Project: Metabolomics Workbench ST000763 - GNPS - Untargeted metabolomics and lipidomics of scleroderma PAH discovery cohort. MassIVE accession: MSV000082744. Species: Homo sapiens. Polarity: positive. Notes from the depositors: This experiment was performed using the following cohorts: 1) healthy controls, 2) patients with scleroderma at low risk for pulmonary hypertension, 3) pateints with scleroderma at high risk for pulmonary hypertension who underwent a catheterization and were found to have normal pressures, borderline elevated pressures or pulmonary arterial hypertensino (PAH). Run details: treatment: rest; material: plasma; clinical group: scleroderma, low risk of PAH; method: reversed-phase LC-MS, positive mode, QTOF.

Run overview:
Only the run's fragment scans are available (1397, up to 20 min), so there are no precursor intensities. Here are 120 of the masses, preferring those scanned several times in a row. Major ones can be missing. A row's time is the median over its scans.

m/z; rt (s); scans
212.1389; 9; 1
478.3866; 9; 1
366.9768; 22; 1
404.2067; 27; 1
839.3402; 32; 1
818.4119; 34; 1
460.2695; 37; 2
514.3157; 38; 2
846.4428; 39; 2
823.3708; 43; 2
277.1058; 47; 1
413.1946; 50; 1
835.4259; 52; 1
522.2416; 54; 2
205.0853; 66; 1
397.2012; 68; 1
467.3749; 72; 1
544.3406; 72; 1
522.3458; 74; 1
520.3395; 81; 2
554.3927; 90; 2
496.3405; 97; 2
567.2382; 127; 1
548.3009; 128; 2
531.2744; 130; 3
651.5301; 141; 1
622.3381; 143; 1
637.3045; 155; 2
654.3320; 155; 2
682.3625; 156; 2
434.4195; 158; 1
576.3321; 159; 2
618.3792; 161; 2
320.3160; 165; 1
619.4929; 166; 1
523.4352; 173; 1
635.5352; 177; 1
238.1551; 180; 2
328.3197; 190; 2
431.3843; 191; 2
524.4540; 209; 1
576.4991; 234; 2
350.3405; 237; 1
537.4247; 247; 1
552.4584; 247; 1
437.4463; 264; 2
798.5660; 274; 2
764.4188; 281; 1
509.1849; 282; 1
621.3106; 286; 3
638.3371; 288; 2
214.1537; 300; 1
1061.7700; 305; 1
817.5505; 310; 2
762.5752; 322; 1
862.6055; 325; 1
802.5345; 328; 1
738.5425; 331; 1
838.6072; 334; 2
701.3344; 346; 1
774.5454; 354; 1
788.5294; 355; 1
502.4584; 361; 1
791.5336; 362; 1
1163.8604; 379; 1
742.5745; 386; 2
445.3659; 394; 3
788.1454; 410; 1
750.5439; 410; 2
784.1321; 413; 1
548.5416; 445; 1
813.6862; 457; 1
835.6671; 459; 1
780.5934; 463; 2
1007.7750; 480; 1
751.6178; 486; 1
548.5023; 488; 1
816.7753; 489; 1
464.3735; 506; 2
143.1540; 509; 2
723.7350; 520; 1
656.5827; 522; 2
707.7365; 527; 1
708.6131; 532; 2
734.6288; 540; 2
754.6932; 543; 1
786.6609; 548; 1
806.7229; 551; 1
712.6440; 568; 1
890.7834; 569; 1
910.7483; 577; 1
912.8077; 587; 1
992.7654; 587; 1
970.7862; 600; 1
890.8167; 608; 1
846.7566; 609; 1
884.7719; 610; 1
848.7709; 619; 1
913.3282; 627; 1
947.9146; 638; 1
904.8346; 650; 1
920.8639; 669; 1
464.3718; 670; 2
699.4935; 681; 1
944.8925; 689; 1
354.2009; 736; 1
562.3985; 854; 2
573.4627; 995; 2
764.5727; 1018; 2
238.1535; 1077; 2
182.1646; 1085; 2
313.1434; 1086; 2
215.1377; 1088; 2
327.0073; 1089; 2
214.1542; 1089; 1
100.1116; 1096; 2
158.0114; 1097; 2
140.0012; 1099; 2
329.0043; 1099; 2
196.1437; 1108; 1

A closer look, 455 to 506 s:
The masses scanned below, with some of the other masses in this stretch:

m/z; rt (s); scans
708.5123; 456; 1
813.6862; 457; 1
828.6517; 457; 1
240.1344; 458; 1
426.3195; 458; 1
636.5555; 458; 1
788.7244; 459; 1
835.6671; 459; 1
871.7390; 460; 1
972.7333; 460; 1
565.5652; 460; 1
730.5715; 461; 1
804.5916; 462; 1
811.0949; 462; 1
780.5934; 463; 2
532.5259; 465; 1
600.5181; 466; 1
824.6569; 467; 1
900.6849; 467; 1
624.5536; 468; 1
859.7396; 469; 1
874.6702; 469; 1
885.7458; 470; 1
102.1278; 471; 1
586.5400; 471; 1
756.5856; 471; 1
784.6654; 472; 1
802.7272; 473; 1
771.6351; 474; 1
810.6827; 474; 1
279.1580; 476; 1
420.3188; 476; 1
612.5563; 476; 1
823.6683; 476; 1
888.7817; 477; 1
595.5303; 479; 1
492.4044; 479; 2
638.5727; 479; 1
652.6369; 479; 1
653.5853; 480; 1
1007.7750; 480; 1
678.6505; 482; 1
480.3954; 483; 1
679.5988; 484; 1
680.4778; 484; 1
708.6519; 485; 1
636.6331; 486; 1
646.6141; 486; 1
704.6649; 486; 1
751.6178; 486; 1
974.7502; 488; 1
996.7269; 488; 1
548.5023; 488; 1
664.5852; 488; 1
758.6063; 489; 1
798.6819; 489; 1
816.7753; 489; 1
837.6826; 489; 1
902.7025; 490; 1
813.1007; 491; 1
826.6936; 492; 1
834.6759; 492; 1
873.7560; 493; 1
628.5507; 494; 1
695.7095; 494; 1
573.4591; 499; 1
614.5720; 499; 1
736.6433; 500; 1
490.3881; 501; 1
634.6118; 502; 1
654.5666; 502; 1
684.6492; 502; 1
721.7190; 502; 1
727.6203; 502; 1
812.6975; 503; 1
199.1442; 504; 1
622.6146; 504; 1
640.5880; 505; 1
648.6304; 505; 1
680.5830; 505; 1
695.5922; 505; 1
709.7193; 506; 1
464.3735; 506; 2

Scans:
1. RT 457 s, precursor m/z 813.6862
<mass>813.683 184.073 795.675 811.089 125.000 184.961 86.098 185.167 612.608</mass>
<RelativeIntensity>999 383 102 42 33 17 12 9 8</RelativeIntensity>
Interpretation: Lipid: SM 42:2;O2 (C47H93N2O6P, [M+H]+).
Peaks:
- 813.683 C47H94N2O6P+ (precursor)
- 795.675 C47H92N2O5P+
- 184.073 C5H15NO4P+
- 125.000 C2H6O4P+

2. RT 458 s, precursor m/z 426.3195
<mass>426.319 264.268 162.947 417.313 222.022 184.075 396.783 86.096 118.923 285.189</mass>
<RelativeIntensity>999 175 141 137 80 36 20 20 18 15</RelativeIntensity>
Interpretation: Losses from the precursor: C6H10O5 to 264.268. Low-mass fragments fit 86.096 C5H12N+.

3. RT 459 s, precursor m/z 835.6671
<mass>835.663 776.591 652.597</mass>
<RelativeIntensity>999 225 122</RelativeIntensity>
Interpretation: Appears at about the same time as scan 1, and together they fit one molecule, C47H93N2O6P, as [M+H]+ there and [M+Na]+ here. [M+Na]+ of SM 42:2;O2, C47H93N2O6P. (p = 0.95).
Peaks:
- 835.663 C47H93N2NaO6P+ (precursor)
- 776.591 C44H84NNaO6P+

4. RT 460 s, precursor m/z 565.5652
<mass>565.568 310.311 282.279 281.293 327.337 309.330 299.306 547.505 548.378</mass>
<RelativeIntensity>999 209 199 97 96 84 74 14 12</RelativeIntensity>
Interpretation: [M+H]+ of C36H72N2O2; probably N-[2-(hexadecanoylamino)ethyl]octadecanamide, CCCCCCCCCCCCCCCCCC(=O)NCCNC(=O)CCCCCCCCCCCCCCC or a near isomer. (p = 0.73). Likely class: Fatty Acyls.
Peaks:
- 565.568 C36H73N2O2+ (precursor)
- 327.337 C20H43N2O+
- 310.311 C20H40NO+
- 299.306 C18H39N2O+
- 282.279 C18H36NO+

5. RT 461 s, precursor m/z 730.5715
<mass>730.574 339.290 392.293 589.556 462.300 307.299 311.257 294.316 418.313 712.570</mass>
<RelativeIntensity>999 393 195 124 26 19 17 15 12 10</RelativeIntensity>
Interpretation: A weak lead: PE O-36:2, C41H80NO7P, [M+H]+. (p = 0.55).
Peaks:
- 730.574 C41H81NO7P+ (precursor)
- 589.556 C39H73O3+
- 462.300 C23H45NO6P+
- 339.290 C21H39O3+
- 311.257 C19H35O3+
- 307.299 C21H39O+

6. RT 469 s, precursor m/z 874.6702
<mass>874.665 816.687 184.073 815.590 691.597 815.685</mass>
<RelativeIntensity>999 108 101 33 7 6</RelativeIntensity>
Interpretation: Best ion formula, uncertain: C52H93NO7P+.

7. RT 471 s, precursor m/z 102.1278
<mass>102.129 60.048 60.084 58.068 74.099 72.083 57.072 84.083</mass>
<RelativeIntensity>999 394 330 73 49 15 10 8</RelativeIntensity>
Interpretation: Best ion formula, uncertain: C6H16N+.

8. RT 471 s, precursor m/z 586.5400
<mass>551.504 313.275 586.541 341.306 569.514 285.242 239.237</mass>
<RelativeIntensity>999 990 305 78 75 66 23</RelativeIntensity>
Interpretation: diacylglycerol; DG 16:0_16:0; C35H68O5; [M+NH4]+.
Peaks:
- 586.541 C35H72NO5+ (precursor)
- 569.514 C35H69O5+
- 551.504 C35H67O4+
- 341.306 C21H41O3+
- 313.275 C19H37O3+
- 285.242 C17H33O3+

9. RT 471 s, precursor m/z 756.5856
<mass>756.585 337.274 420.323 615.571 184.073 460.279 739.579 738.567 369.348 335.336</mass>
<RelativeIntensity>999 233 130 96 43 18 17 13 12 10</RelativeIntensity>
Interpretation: Candidate ion formulas, none certain: C41H84NNaO7P+, score 0.22. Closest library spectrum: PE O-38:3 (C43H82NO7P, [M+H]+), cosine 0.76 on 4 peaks; too weak to name it.

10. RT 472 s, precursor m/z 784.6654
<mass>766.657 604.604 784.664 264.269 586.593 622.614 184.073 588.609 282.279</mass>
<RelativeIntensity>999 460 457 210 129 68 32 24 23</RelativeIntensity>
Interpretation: Likely formula C46H89NO8 ([M+H]+, ion C46H90NO8+). (p = 1.00). Likely class: Sphingolipids.
Peaks:
- 784.664 C46H90NO8+ (precursor)
- 766.657 C46H88NO7+
- 622.614 C40H80NO3+
- 604.604 C40H78NO2+
- 586.593 C40H76NO+
- 264.269 C18H34N+

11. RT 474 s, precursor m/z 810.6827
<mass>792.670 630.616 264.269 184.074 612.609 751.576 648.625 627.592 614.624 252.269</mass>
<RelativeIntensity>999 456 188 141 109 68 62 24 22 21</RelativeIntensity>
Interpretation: A weak lead: HexCer 42:2;O2, C48H91NO8, [M+H]+. (p = 0.55).
Peaks:
- 792.670 C48H90NO7+
- 630.616 C42H80NO2+
- 612.609 C42H78NO+
- 264.269 C18H34N+

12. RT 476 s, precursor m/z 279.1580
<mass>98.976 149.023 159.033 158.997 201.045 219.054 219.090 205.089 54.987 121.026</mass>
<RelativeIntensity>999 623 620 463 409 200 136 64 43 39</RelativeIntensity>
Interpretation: Probably not a sample metabolite as such: calcium adduct ion, CaC10H27N2O4+. (p = 0.73)

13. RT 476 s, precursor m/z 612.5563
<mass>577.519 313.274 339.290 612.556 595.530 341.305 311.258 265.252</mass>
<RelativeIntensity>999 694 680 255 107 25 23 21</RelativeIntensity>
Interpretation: Fragments are those of a diacylglycerol. Mass fits DG 16:0_18:1, C37H70O5, as [M+NH4]+.
Peaks:
- 612.556 C37H74NO5+ (precursor)
- 595.530 C37H71O5+
- 577.519 C37H69O4+
- 339.290 C21H39O3+
- 313.274 C19H37O3+

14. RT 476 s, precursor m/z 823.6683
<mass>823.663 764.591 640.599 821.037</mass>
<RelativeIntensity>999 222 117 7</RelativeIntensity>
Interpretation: Likely formula C46H93N2O6P ([M+Na]+, ion C46H93N2NaO6P+). (p = 0.99). Likely class: Sphingolipids.
Peaks:
- 823.663 C46H93N2NaO6P+ (precursor)
- 764.591 C43H84NNaO6P+
- 640.599 C41H79NNaO2+

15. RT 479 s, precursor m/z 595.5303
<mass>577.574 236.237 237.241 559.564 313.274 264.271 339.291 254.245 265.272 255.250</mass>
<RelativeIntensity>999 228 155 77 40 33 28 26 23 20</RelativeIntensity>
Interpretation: Comes out with scan 13, and the two masses fit one molecule, C37H70O5, as [M+NH4]+ there and [M+H]+ here. The ion is then C37H71O5+.

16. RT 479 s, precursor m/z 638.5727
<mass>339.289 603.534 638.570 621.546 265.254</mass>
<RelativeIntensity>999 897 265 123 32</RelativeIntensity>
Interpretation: [M+NH4]+ of DG 18:1_18:1, C39H72O5 (rule-based lipid annotation).
Peaks:
- 638.570 C39H76NO5+ (precursor)
- 621.546 C39H73O5+
- 603.534 C39H71O4+
- 339.289 C21H39O3+

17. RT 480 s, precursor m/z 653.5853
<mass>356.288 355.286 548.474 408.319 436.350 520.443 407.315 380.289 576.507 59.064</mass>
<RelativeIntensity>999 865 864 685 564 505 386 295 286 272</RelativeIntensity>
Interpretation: Best ion formula, uncertain: C39H77N2O5+. This ion alone may not settle the call.

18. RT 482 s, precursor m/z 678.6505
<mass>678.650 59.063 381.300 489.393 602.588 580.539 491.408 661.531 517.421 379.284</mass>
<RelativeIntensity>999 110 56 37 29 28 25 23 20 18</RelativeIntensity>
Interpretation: Likely inorganic or metal-containing ion. A better scan would help confirm this. (p = 0.78)

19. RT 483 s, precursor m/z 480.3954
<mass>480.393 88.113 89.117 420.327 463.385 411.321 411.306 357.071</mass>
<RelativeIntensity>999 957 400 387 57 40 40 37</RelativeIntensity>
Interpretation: Best ion formula, uncertain: C29H52NO4+. The selected precursor is its M+2 isotope peak. (p = 0.58)

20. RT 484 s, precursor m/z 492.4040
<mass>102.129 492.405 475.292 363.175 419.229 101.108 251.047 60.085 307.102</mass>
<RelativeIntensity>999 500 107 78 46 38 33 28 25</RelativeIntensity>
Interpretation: Best ion formula, uncertain: C30H54NO4+. The call may need more than this one scan. (p = 0.64)

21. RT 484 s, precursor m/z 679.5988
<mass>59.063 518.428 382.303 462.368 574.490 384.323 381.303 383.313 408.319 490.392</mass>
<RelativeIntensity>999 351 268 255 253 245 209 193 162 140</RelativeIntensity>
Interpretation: Best ion formula, uncertain: C41H79N2O5+. This ion alone may not settle the call.

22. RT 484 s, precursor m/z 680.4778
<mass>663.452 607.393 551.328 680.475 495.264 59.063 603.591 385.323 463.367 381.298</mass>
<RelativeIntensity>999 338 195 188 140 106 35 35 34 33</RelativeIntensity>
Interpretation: [M+NH4]+ of C42H63O4P, probably Tris(2,4-di-tert-butylphenyl)phosphate, CC(C)(C)c1ccc(OP(=O)(Oc2ccc(C(C)(C)C)cc2C(C)(C)C)Oc2ccc(C(C)(C)C)cc2C(C)(C)C)c(C(C)(C)C)c1. (p = 0.71).
Peaks:
- 680.475 C42H67NO4P+ (precursor)
- 663.452 C42H64O4P+
- 607.393 C38H56O4P+
- 551.328 C34H48O4P+
- 495.264 C30H40O4P+
Ranked candidates for C42H63O4P [M+NH4]+:
- 71% Tris(2,4-di-tert-butylphenyl)phosphate, CC(C)(C)c1ccc(OP(=O)(Oc2ccc(C(C)(C)C)cc2C(C)(C)C)Oc2ccc(C(C)(C)C)cc2C(C)(C)C)c(C(C)(C)C)c1
- 4% tris(3,5-ditert-butylphenyl) phosphate, CC(C)(C)c1cc(OP(=O)(Oc2cc(C(C)(C)C)cc(C(C)(C)C)c2)Oc2cc(C(C)(C)C)cc(C(C)(C)C)c2)cc(C(C)(C)C)c1
- 25% other

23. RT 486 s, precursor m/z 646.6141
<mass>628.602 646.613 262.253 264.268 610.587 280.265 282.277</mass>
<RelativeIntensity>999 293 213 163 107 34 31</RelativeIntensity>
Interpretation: Ion formula C42H80NO3+; adduct and structure open. (p = 0.99). Likely class: Sphingolipids.
Peaks:
- 646.613 C42H80NO3+ (precursor)
- 628.602 C42H78NO2+
- 264.268 C18H34N+
- 262.253 C18H32N+

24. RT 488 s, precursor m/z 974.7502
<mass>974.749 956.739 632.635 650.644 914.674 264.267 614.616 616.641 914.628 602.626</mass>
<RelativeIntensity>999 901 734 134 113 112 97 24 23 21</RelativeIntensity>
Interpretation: Likely formula C54H103NO13 ([M+H]+, ion C54H104NO13+). (p = 0.99).
Peaks:
- 974.749 C54H104NO13+ (precursor)
- 956.739 C54H102NO12+
- 914.674 C51H94O13+•
- 650.644 C42H84NO3+
- 632.635 C42H82NO2+
- 264.267 C18H34N+

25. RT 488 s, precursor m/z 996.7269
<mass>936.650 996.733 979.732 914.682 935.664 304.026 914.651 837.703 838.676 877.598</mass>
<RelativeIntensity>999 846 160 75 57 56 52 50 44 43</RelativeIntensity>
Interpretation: Probably Hex2Cer 42:1;O2, C54H103NO13, as [M+Na]+. This ion alone may not settle the call. (p = 0.88).
Peaks:
- 996.733 C54H103NNaO13+ (precursor)
- 979.732 C54H102NNaO12+•
- 914.651 C48H93NNaO13+
- 837.703 C47H97O11+

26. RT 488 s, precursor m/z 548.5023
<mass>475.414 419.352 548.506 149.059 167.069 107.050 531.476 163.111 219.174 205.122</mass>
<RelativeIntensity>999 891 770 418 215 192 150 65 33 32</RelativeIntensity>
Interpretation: [M+NH4]+ of C35H62O3; probably Irganox 1076, CCCCCCCCCCCCCCCCCCOC(=O)CCc1cc(C(C)(C)C)c(O)c(C(C)(C)C)c1 or a near isomer. (p = 0.87).
Peaks:
- 548.506 C35H66NO3+ (precursor)
- 531.476 C35H63O3+
- 475.414 C31H55O3+
- 419.352 C27H47O3+
- 167.069 C9H11O3+
- 149.059 C9H9O2+
- 107.050 C7H7O+
Ranked candidates for C35H62O3 [M+NH4]+:
- 39% Irganox 1076, CCCCCCCCCCCCCCCCCCOC(=O)CCc1cc(C(C)(C)C)c(O)c(C(C)(C)C)c1
- 3% octadecyl 3-(2,3-ditert-butyl-4-hydroxyphenyl)propanoate, CCCCCCCCCCCCCCCCCCOC(=O)CCc1ccc(O)c(C(C)(C)C)c1C(C)(C)C
- 58% other

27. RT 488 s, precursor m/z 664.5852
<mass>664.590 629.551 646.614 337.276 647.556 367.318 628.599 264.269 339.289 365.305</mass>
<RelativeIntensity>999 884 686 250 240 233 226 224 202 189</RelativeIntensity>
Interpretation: Ion formula C41H78NO5+; adduct and structure open. (p = 0.90). Likely class: Glycerolipids. A better scan would help confirm this.
Peaks:
- 664.590 C41H78NO5+ (precursor)
- 629.551 C41H73O4+
- 365.305 C23H41O3+
- 339.289 C21H39O3+
- 337.276 C24H35N+•
- 264.269 C18H34N+

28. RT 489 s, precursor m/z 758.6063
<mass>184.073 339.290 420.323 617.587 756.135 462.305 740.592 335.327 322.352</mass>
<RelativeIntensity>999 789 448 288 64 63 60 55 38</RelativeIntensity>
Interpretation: Ion formula C43H85NO7P+; adduct and structure open. (p = 0.99).
Peaks:
- 740.592 C43H83NO6P+
- 617.587 C41H77O3+
- 420.323 C22H47NO4P+
- 339.290 C21H39O3+
- 184.073 C5H15NO4P+

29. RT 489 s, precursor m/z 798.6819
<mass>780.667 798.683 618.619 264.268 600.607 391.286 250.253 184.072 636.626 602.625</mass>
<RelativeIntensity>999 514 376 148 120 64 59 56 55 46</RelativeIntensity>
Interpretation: Ion formula C47H92NO8+; adduct and structure open.

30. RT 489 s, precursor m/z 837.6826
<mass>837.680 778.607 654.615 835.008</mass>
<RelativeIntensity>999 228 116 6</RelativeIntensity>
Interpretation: [M+Na]+ of SM 42:1;O2, C47H95N2O6P. (p = 0.94).
Peaks:
- 837.680 C47H95N2NaO6P+ (precursor)
- 778.607 C44H86NNaO6P+

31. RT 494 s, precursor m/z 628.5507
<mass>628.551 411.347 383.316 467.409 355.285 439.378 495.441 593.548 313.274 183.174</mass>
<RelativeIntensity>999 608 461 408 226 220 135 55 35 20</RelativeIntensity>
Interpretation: Level 3: TG 34:0 | C37H70O6 | [M+NH4]+.
Peaks:
- 628.551 C37H74NO6+ (precursor)
- 495.441 C31H59O4+
- 467.409 C29H55O4+
- 439.378 C27H51O4+
- 411.347 C25H47O4+
- 383.316 C23H43O4+
- 355.285 C21H39O4+
- 313.274 C19H37O3+

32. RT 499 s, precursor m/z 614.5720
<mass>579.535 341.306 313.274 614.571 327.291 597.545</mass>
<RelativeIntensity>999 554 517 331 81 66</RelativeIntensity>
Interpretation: diacylglycerol; DG 16:0_18:0; C37H72O5; [M+NH4]+. The spectrum gives chain length, not branching or attachment site.
Peaks:
- 614.571 C37H76NO5+ (precursor)
- 597.545 C37H73O5+
- 579.535 C37H71O4+
- 341.306 C21H41O3+
- 327.291 C20H39O3+
- 313.274 C19H37O3+

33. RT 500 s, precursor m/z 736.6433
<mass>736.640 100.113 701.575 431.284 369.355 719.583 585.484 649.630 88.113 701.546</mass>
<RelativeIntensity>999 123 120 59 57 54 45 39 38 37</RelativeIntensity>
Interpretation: Low-mass fragments fit 100.113 C6H14N+.

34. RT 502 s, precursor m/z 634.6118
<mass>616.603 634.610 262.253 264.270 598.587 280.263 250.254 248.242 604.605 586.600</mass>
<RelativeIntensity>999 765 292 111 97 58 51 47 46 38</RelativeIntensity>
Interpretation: Likely formula C41H79NO3 ([M+H]+, ion C41H80NO3+). (p = 0.99).
Peaks:
- 634.610 C41H80NO3+ (precursor)
- 616.603 C41H78NO2+
- 604.605 C40H78NO2+
- 280.263 C18H34NO+
- 264.270 C18H34N+
- 262.253 C18H32N+
- 250.254 C17H32N+

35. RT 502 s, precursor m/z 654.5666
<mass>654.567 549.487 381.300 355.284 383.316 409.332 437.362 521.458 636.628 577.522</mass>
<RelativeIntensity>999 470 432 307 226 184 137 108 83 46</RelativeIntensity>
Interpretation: triacylglycerol; TG 36:1; C39H72O6; [M+NH4]+.
Peaks:
- 654.567 C39H76NO6+ (precursor)
- 577.522 C37H69O4+
- 549.487 C35H65O4+
- 521.458 C33H61O4+
- 437.362 C27H49O4+
- 409.332 C25H45O4+
- 383.316 C23H43O4+
- 381.300 C23H41O4+
- 355.284 C21H39O4+

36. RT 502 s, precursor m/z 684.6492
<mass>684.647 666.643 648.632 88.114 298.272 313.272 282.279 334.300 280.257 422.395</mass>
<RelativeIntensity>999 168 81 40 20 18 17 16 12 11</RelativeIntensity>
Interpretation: A weak lead: Cer 42:0;O4, C42H85NO5, [M+H]+. A better scan would help confirm this. (p = 0.52).
Peaks:
- 684.647 C42H86NO5+ (precursor)
- 666.643 C42H84NO4+
- 648.632 C42H82NO3+
- 313.272 C19H37O3+
- 282.279 C18H36NO+

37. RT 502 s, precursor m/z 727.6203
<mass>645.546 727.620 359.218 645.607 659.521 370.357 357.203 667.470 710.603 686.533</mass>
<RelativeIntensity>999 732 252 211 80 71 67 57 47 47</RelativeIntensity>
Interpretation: Candidate ion formulas, none certain: C42H83N2O7+, score 0.19.

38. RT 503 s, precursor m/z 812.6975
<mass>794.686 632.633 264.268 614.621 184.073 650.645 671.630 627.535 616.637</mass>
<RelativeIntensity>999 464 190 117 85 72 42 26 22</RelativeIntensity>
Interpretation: Likely formula C48H93NO8 ([M+H]+, ion C48H94NO8+). (p = 1.00). Likely class: Sphingolipids.
Peaks:
- 794.686 C48H92NO7+
- 650.645 C42H84NO3+
- 632.633 C42H82NO2+
- 614.621 C42H80NO+
- 264.268 C18H34N+

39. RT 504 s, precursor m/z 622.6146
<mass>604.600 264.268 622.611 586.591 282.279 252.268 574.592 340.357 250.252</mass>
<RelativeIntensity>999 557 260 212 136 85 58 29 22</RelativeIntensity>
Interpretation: Cer 18:1;O2/22:0, C40H79NO3, [M+H]+; ceramide by its class-specific fragments.
Peaks:
- 622.611 C40H80NO3+ (precursor)
- 586.591 C40H76NO+
- 574.592 C39H76NO+
- 282.279 C18H36NO+
- 264.268 C18H34N+
- 252.268 C17H34N+

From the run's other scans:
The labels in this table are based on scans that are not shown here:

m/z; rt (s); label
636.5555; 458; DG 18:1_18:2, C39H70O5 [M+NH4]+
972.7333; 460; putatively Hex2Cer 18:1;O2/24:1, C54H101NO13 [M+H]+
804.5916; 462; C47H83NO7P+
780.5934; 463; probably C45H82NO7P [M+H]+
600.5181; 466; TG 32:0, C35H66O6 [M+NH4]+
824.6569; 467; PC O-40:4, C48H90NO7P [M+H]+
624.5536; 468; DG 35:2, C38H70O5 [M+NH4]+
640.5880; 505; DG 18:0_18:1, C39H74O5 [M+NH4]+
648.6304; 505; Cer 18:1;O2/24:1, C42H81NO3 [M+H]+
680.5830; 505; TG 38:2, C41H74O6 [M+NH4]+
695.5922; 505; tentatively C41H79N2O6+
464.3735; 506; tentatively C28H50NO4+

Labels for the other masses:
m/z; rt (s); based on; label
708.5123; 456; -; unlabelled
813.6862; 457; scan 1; SM 42:2;O2, C47H93N2O6P [M+H]+
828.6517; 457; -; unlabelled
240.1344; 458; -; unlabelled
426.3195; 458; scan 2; unlabelled
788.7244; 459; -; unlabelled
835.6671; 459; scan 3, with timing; probably [M+Na]+ of the molecule that gives 813.6862 (SM 42:2;O2)
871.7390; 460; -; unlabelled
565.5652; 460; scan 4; likely N-[2-(hexadecanoylamino)ethyl]octadecanamide or an isomer, C36H72N2O2 [M+H]+, usually a lab contaminant
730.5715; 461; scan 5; tentatively PE O-36:2, C41H80NO7P [M+H]+
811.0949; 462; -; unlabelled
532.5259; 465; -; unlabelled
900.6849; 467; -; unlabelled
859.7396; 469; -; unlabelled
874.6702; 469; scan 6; tentatively C52H93NO7P+
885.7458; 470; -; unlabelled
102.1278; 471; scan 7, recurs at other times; tentatively C6H16N+ (perhaps background, or a peak's tail)
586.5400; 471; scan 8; DG 16:0_16:0, C35H68O5 [M+NH4]+
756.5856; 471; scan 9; unlabelled
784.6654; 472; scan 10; probably C46H89NO8 [M+H]+
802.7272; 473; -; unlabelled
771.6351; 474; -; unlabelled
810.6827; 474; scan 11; tentatively HexCer 42:2;O2, C48H91NO8 [M+H]+
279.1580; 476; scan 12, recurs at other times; probably a calcium adduct ion (perhaps background, or a peak's tail)
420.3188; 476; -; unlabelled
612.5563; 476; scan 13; DG 16:0_18:1, C37H70O5 [M+NH4]+
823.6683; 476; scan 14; probably C46H93N2O6P [M+Na]+
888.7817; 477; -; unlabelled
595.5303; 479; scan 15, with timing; probably [M+H]+ of the molecule that gives 612.5563 (DG 16:0_18:1)
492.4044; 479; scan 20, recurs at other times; tentatively C30H54NO4+ (perhaps background, or a peak's tail)
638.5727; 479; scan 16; DG 18:1_18:1, C39H72O5 [M+NH4]+
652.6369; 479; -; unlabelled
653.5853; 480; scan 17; tentatively C39H77N2O5+
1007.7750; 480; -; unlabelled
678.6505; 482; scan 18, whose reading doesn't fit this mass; unlabelled
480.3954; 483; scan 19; perhaps an isotope peak of C29H52NO4+
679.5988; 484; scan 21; tentatively C41H79N2O5+
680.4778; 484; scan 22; likely Tris(2,4-di-tert-butylphenyl)phosphate, C42H63O4P [M+NH4]+, usually a lab contaminant
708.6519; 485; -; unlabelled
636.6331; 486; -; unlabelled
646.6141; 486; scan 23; C42H80NO3+
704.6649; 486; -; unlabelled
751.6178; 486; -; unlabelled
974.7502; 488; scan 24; probably C54H103NO13 [M+H]+
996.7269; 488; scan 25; likely Hex2Cer 42:1;O2, C54H103NO13 [M+Na]+
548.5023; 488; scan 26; likely Irganox 1076 or an isomer, C35H62O3 [M+NH4]+, usually a lab contaminant
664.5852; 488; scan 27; probably C41H78NO5+
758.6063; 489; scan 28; C43H85NO7P+
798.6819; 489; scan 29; probably C47H92NO8+
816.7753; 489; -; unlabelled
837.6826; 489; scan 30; SM 42:1;O2, C47H95N2O6P [M+Na]+
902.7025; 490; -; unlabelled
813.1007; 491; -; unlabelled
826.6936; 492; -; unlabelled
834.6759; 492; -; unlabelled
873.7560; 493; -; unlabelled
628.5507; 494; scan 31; TG 34:0, C37H70O6 [M+NH4]+
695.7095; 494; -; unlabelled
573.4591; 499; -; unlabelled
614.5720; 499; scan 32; DG 16:0_18:0, C37H72O5 [M+NH4]+
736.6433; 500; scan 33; unlabelled
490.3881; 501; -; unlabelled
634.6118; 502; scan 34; probably C41H79NO3 [M+H]+
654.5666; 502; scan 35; TG 36:1, C39H72O6 [M+NH4]+
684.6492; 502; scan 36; tentatively Cer 42:0;O4, C42H85NO5 [M+H]+
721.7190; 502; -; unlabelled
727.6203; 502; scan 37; unlabelled
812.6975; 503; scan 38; probably C48H93NO8 [M+H]+
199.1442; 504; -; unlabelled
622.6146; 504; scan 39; Cer 18:1;O2/22:0, C40H79NO3 [M+H]+
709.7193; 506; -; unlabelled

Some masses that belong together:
- At 457 s, 2 masses probably come from one molecule, SM 42:2;O2 (C47H93N2O6P): 813.6862 [M+H]+ and 835.6671 [M+Na]+.
- At 476 s, 2 masses probably come from one molecule, DG 16:0_18:1 (C37H70O5): 612.5563 [M+NH4]+ and 595.5303 [M+H]+.